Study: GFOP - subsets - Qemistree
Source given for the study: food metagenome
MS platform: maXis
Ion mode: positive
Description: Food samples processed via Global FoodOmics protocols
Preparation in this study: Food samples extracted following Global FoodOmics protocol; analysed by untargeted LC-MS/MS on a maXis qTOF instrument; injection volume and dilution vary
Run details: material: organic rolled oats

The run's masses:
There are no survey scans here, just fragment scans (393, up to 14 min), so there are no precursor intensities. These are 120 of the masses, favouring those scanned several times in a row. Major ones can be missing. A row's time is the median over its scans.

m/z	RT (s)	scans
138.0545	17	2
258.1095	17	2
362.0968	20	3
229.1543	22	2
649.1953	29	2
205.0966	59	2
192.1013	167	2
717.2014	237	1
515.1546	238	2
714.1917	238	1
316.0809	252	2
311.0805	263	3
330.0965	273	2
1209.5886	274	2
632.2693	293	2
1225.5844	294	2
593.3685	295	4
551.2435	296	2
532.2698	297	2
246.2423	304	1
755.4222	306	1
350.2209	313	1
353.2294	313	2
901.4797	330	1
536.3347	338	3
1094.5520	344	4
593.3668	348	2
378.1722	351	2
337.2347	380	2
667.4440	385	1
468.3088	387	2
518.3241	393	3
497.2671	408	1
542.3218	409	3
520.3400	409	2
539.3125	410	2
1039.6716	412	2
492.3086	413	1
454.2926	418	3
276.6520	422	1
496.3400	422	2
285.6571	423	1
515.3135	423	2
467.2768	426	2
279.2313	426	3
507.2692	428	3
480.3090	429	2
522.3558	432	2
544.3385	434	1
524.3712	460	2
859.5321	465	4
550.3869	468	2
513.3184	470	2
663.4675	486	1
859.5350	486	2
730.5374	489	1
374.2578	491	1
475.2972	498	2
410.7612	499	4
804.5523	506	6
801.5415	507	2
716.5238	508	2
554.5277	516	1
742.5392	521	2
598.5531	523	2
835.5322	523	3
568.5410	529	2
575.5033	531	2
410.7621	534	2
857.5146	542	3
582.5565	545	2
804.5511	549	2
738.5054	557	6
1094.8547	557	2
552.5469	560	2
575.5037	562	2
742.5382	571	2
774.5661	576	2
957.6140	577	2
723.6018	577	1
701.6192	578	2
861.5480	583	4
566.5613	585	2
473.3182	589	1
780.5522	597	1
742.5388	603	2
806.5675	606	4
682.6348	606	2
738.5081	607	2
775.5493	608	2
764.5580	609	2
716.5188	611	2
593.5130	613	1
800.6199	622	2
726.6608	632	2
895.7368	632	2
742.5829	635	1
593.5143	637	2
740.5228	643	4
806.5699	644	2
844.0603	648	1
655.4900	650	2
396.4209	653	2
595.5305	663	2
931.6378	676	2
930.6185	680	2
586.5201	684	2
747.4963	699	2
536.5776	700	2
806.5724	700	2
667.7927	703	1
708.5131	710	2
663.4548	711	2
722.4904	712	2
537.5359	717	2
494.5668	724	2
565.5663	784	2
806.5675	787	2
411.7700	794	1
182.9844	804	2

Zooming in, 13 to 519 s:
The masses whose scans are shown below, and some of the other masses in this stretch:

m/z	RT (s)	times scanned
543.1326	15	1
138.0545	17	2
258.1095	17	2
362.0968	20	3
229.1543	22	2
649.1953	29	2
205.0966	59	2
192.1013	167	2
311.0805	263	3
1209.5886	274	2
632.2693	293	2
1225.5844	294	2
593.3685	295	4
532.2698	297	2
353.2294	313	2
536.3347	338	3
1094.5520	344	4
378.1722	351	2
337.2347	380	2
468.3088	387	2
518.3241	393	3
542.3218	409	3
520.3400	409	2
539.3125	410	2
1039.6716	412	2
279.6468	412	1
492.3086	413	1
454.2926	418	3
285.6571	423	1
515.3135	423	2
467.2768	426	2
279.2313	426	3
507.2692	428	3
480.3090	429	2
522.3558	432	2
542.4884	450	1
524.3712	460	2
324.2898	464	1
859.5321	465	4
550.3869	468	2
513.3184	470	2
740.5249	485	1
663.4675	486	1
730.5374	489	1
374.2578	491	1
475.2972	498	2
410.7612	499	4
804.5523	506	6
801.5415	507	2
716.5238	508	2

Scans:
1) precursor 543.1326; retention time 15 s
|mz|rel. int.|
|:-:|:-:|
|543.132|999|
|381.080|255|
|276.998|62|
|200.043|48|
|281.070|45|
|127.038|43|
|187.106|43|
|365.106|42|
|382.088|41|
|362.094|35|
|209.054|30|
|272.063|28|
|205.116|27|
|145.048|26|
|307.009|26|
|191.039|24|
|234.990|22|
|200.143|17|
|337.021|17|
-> Ion C21H28NaO15+, likely [M+Na]+ of C21H28O15; structure open. This scan alone may not settle the call.
Peak formulas, by exact mass: 543.132 C21H28NaO15+ precursor; 362.094 C16H19NaO8+•; 200.043 C10H9NaO3+•; 145.048 C4H10NaO4+; 127.038 C6H7O3+

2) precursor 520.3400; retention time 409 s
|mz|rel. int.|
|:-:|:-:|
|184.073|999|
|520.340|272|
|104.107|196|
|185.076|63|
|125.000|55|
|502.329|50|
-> Level 3: LPC 18:2 | C26H50NO7P | [M+H]+.
Peak formulas, by exact mass: 520.340 C26H51NO7P+ precursor; 502.329 C26H49NO6P+ (H2O lost); 184.073 C5H15NO4P+; 125.000 C2H6O4P+; 104.107 C5H14NO+

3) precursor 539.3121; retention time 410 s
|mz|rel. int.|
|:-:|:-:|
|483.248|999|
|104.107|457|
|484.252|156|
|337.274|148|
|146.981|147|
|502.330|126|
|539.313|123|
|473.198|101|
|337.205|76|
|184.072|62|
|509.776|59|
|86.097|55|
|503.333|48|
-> Neutral losses: C4H8 to 483.248. Small ions: 104.107 C5H14NO+, 86.097 C5H12N+. Possible markers: 104.107 (choline).

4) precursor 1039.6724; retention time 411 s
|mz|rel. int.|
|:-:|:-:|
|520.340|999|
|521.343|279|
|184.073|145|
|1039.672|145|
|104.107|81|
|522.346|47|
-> Elutes with scan 2, and together they fit one molecule, C26H50NO7P, as [M+H]+ there and [2M+H]+ here. That would make the ion C52H101N2O14P2+.

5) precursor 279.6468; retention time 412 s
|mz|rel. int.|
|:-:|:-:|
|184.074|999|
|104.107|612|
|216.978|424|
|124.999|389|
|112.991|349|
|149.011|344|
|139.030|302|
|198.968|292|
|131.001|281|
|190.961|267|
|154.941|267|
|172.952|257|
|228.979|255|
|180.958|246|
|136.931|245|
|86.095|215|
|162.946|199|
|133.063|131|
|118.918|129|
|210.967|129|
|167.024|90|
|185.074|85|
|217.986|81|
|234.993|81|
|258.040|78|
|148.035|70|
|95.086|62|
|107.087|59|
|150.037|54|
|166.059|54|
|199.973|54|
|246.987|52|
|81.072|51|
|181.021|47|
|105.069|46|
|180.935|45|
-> Not annotated.

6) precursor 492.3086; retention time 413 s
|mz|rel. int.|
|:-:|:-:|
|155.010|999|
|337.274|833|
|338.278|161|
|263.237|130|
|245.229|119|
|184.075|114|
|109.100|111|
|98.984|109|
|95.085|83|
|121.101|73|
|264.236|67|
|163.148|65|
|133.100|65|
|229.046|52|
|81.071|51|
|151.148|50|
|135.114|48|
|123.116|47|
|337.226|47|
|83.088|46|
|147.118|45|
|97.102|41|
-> Ion C24H47NO7P+, likely [M+H]+ of C24H46NO7P; structure open. Class: Glycerophospholipids.
Possible structures for C24H46NO7P [M+H]+ (probability): 20% CCCCCC=CCC=CCCCCCCCC(=O)OCC(O)COP(=O)(O)OCCNC (in silico); 80% other
Peak formulas, by exact mass: 337.274 C21H37O3+; 263.237 C18H31O+; 229.046 C6H14O7P+; 163.148 C12H19+; 155.010 C3H8O5P+; 151.148 C11H19+; 123.116 C9H15+; 121.101 C9H13+; 98.984 H4O4P+; 97.102 C7H13+; 95.085 C7H11+

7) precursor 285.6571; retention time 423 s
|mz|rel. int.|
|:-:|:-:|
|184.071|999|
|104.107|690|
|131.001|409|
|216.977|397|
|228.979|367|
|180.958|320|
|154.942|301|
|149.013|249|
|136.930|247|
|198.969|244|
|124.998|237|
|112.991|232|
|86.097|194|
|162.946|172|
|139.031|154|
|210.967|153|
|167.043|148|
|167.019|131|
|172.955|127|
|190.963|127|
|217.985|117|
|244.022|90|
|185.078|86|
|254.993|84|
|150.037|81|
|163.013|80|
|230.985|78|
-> Unknown.

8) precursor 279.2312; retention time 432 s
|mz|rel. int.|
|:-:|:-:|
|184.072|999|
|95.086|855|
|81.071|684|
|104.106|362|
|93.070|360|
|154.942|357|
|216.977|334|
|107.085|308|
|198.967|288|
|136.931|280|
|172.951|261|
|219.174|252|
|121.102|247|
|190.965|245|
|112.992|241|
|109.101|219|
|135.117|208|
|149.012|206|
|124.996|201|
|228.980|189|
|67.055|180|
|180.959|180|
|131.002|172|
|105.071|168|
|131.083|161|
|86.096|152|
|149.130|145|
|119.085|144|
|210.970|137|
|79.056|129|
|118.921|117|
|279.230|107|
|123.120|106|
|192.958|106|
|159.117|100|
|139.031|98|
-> Small ions: 135.117 C10H15+, 121.102 C9H13+, 119.085 C9H11+, 109.101 C8H13+, 107.085 C8H11+, 95.086 C7H11+, 93.070 C7H9+, 86.096 C5H12N+.

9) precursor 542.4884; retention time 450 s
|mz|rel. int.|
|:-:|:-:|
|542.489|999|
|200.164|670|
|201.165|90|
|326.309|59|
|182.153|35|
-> Ion formula probably C31H64N3O4+.
Peak formulas, by exact mass: 542.489 C31H64N3O4+ precursor; 200.164 C11H22NO2+; 182.153 C11H20NO+

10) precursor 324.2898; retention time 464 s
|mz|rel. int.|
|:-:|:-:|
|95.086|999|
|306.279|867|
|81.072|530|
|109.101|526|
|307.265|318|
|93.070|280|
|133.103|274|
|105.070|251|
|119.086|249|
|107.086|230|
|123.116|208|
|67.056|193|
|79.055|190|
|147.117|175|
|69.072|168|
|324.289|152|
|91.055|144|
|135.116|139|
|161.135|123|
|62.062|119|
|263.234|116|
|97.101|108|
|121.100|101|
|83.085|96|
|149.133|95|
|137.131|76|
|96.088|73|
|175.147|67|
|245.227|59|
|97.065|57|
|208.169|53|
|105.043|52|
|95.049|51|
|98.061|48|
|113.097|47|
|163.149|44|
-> Ion C20H38NO2+, likely [M+H]+ of C20H37NO2; structure open.
Peak formulas, by exact mass: 324.289 C20H38NO2+ precursor; 306.279 C20H36NO+ (H2O lost); 208.169 C13H22NO+; 175.147 C13H19+; 149.133 C11H17+; 147.117 C11H15+; 135.116 C10H15+; 123.116 C9H15+; 121.100 C9H13+; 113.097 C7H13O+; 109.101 C8H13+; 107.086 C8H11+; 105.070 C8H9+; 97.101 C7H13+; 97.065 C6H9O+; 95.086 C7H11+; 95.049 C6H7O+; 93.070 C7H9+; 91.055 C7H7+; 83.085 C6H11+; 79.055 C6H7+

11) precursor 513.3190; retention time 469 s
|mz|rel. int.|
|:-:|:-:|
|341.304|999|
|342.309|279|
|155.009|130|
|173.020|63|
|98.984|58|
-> Likely the lipid LPG 18:0 (C24H49O9P, [M+H]+).
Peak formulas, by exact mass: 341.304 C21H41O3+; 173.020 C3H10O6P+; 98.984 H4O4P+

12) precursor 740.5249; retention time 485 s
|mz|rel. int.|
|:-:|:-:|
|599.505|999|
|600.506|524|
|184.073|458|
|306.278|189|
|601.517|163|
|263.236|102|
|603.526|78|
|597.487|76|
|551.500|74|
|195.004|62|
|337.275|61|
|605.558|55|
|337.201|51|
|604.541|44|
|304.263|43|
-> Composition C41H75NO8P+; not identified further.
Peak formulas, by exact mass: 601.517 C39H69O4+; 599.505 C39H67O4+; 551.500 C35H67O4+; 337.201 C19H29O5+; 306.278 C20H36NO+; 304.263 C20H34NO+; 263.236 C18H31O+; 184.073 C5H15NO4P+

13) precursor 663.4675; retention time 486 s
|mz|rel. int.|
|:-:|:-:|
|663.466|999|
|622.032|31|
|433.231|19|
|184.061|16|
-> Ion formula probably C33H68NaO11+. Another ion of the same compound would help confirm this.

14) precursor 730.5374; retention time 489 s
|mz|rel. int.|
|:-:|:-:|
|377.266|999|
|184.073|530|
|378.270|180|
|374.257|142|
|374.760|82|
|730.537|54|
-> Lipid: PC 32:2 (C40H76NO8P, [M+H]+). Sum composition; the individual chains are not resolved.
Peak formulas, by exact mass: 730.537 C40H77NO8P+ precursor; 377.266 C23H37O4+; 184.073 C5H15NO4P+

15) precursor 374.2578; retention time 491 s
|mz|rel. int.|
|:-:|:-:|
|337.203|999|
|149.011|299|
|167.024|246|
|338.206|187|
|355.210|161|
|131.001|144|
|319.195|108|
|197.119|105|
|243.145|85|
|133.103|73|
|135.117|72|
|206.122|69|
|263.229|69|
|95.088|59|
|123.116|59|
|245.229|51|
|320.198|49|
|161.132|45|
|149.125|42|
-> Small ions: 135.117 C10H15+, 123.116 C9H15+.

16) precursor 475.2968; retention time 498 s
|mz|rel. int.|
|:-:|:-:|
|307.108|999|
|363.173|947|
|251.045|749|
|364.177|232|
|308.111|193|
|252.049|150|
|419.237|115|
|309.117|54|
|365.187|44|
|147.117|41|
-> Ion C28H44O4P+, likely [M+H]+ of C28H43O4P; structure open. Class: Organic phosphoric acids and derivatives.
Peak formulas, by exact mass: 365.187 C20H30O4P+; 363.173 C20H28O4P+; 307.108 C16H20O4P+; 251.045 C12H12O4P+; 147.117 C11H15+

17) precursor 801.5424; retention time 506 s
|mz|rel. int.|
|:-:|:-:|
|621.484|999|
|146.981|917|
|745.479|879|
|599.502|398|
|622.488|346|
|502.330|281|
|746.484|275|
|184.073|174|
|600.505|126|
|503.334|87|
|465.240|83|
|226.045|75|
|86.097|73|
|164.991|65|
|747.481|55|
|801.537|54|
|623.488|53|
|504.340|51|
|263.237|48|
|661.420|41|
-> Neutral losses: C4H8 to 745.479. Small ions: 86.097 C5H12N+.

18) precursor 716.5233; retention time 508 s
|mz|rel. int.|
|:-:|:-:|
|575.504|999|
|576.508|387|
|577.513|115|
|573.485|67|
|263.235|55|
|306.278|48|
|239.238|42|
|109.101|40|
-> [M+H]+ of PE 34:2, C39H74NO8P (rule-based lipid annotation).
Peak formulas, by exact mass: 575.504 C37H67O4+; 573.485 C37H65O4+; 306.278 C20H36NO+; 263.235 C18H31O+; 239.238 C16H31O+; 109.101 C8H13+

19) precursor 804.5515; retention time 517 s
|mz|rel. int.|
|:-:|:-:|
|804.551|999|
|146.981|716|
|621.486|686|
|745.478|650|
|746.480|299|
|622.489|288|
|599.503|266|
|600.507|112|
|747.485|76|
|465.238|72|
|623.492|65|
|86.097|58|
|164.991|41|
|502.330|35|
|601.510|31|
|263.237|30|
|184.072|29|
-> A weak lead: PC 36:4, C44H80NO8P, [M+Na]+.
Peak formulas, by exact mass: 745.478 C41H71NaO8P+ (C3H9N lost); 502.330 C26H49NO6P+; 263.237 C18H31O+; 164.991 C2H7NaO5P+; 146.981 C2H5NaO4P+; 86.097 C5H12N+

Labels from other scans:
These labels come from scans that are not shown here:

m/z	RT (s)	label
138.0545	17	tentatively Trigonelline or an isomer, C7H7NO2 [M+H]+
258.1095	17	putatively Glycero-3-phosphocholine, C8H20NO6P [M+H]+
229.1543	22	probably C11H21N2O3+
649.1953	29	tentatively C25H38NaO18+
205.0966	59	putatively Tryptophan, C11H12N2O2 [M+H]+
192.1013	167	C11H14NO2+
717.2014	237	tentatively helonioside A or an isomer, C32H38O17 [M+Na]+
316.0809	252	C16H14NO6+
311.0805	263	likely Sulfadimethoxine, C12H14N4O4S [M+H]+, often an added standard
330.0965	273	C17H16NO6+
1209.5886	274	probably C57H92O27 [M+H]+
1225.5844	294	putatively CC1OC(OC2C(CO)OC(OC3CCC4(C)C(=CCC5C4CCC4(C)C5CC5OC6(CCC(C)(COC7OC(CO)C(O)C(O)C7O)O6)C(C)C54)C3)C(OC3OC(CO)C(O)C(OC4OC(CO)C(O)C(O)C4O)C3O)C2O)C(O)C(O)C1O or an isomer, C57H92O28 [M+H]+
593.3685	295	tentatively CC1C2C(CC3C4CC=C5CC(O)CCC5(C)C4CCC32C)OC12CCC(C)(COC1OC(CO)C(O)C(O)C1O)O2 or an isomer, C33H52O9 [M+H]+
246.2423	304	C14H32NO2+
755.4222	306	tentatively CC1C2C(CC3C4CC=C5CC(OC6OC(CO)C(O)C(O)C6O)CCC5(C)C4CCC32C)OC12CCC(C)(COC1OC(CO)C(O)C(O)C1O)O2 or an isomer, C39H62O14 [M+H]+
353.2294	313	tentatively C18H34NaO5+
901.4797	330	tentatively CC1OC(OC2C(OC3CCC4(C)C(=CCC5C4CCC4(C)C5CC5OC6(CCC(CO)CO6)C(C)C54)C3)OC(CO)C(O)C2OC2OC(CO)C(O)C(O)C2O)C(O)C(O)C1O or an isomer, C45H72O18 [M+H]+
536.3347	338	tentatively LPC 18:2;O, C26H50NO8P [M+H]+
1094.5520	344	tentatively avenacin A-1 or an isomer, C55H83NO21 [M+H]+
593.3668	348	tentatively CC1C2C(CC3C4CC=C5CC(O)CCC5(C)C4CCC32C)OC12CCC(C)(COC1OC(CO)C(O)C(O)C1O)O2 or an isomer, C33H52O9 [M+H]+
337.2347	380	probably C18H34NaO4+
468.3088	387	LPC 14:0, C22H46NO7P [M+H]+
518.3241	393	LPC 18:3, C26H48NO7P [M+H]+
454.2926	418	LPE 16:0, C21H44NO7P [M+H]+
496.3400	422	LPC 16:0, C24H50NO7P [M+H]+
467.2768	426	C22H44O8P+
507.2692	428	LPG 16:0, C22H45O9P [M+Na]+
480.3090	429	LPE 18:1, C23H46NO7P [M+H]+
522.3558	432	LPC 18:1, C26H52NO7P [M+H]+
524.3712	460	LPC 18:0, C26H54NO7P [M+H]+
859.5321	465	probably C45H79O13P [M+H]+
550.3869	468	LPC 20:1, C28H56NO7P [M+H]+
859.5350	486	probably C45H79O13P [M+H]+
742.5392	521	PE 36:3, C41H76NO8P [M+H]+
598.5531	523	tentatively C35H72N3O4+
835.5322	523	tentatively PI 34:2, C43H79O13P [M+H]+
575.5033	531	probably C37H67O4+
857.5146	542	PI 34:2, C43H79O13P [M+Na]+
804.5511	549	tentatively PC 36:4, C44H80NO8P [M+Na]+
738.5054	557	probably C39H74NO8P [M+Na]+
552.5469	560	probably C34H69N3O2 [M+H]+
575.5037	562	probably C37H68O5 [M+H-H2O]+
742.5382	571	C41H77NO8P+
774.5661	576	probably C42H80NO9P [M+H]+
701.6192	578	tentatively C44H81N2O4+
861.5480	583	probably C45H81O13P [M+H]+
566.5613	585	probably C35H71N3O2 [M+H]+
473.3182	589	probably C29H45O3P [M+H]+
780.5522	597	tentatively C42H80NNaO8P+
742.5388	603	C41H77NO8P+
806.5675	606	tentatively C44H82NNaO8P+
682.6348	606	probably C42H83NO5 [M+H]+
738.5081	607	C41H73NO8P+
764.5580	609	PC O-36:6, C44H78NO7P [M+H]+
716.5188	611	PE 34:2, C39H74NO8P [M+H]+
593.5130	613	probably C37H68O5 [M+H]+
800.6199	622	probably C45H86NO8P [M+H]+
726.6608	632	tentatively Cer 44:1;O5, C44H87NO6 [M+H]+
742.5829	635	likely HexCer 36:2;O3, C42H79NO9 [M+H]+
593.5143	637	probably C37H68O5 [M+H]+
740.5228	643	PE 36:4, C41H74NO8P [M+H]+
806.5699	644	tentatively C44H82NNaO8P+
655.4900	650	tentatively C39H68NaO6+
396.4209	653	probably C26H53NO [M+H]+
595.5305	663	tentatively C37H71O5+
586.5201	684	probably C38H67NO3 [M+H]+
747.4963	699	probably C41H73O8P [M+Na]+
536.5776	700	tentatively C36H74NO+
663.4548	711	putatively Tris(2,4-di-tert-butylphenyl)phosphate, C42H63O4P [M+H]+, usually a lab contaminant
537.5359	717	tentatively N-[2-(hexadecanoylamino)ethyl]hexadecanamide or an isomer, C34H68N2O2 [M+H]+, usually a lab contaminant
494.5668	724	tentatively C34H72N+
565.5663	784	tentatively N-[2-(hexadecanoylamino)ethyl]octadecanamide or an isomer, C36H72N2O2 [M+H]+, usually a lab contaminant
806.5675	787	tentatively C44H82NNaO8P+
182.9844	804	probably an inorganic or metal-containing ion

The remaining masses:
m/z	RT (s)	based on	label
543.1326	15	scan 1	probably C21H28O15 [M+Na]+
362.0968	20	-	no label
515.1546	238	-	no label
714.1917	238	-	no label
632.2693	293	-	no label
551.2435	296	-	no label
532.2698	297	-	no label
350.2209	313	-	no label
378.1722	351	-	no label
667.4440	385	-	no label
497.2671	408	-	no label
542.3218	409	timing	probably [M+Na]+ of the molecule that gives 520.3400 (LPC 18:2)
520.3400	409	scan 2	LPC 18:2, C26H50NO7P [M+H]+
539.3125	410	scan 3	no label
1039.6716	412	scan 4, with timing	probably [2M+H]+ of the molecule that gives 520.3400 (LPC 18:2)
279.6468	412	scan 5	no label
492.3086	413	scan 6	probably C24H46NO7P [M+H]+
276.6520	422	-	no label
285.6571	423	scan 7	no label
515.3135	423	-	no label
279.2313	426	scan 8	no label
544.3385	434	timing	probably [M+Na]+ of the molecule that gives 522.3558 (LPC 18:1)
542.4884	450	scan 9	tentatively C31H64N3O4+
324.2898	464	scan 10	probably C20H37NO2 [M+H]+
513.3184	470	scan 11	likely LPG 18:0, C24H49O9P [M+H]+
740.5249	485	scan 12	C41H75NO8P+
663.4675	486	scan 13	tentatively C33H68NaO11+
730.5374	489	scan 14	PC 32:2, C40H76NO8P [M+H]+
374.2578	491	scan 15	no label
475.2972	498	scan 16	probably C28H43O4P [M+H]+
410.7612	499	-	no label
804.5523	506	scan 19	tentatively PC 36:4, C44H80NO8P [M+Na]+
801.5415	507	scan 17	no label
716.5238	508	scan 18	PE 34:2, C39H74NO8P [M+H]+
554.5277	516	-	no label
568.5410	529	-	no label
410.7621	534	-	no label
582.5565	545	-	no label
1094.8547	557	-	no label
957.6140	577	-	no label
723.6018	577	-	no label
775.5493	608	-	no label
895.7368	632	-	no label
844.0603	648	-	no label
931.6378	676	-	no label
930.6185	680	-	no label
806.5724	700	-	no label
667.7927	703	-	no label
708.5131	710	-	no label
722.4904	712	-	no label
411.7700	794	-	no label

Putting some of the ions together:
- At 409 s, 3 masses probably come from one molecule, LPC 18:2 (C26H50NO7P): 520.3400 [M+H]+, 542.3218 [M+Na]+ and 1039.6716 [2M+H]+.
- At 432 s, 2 masses probably come from one molecule, LPC 18:1 (C26H52NO7P): 522.3558 [M+H]+ and 544.3385 [M+Na]+.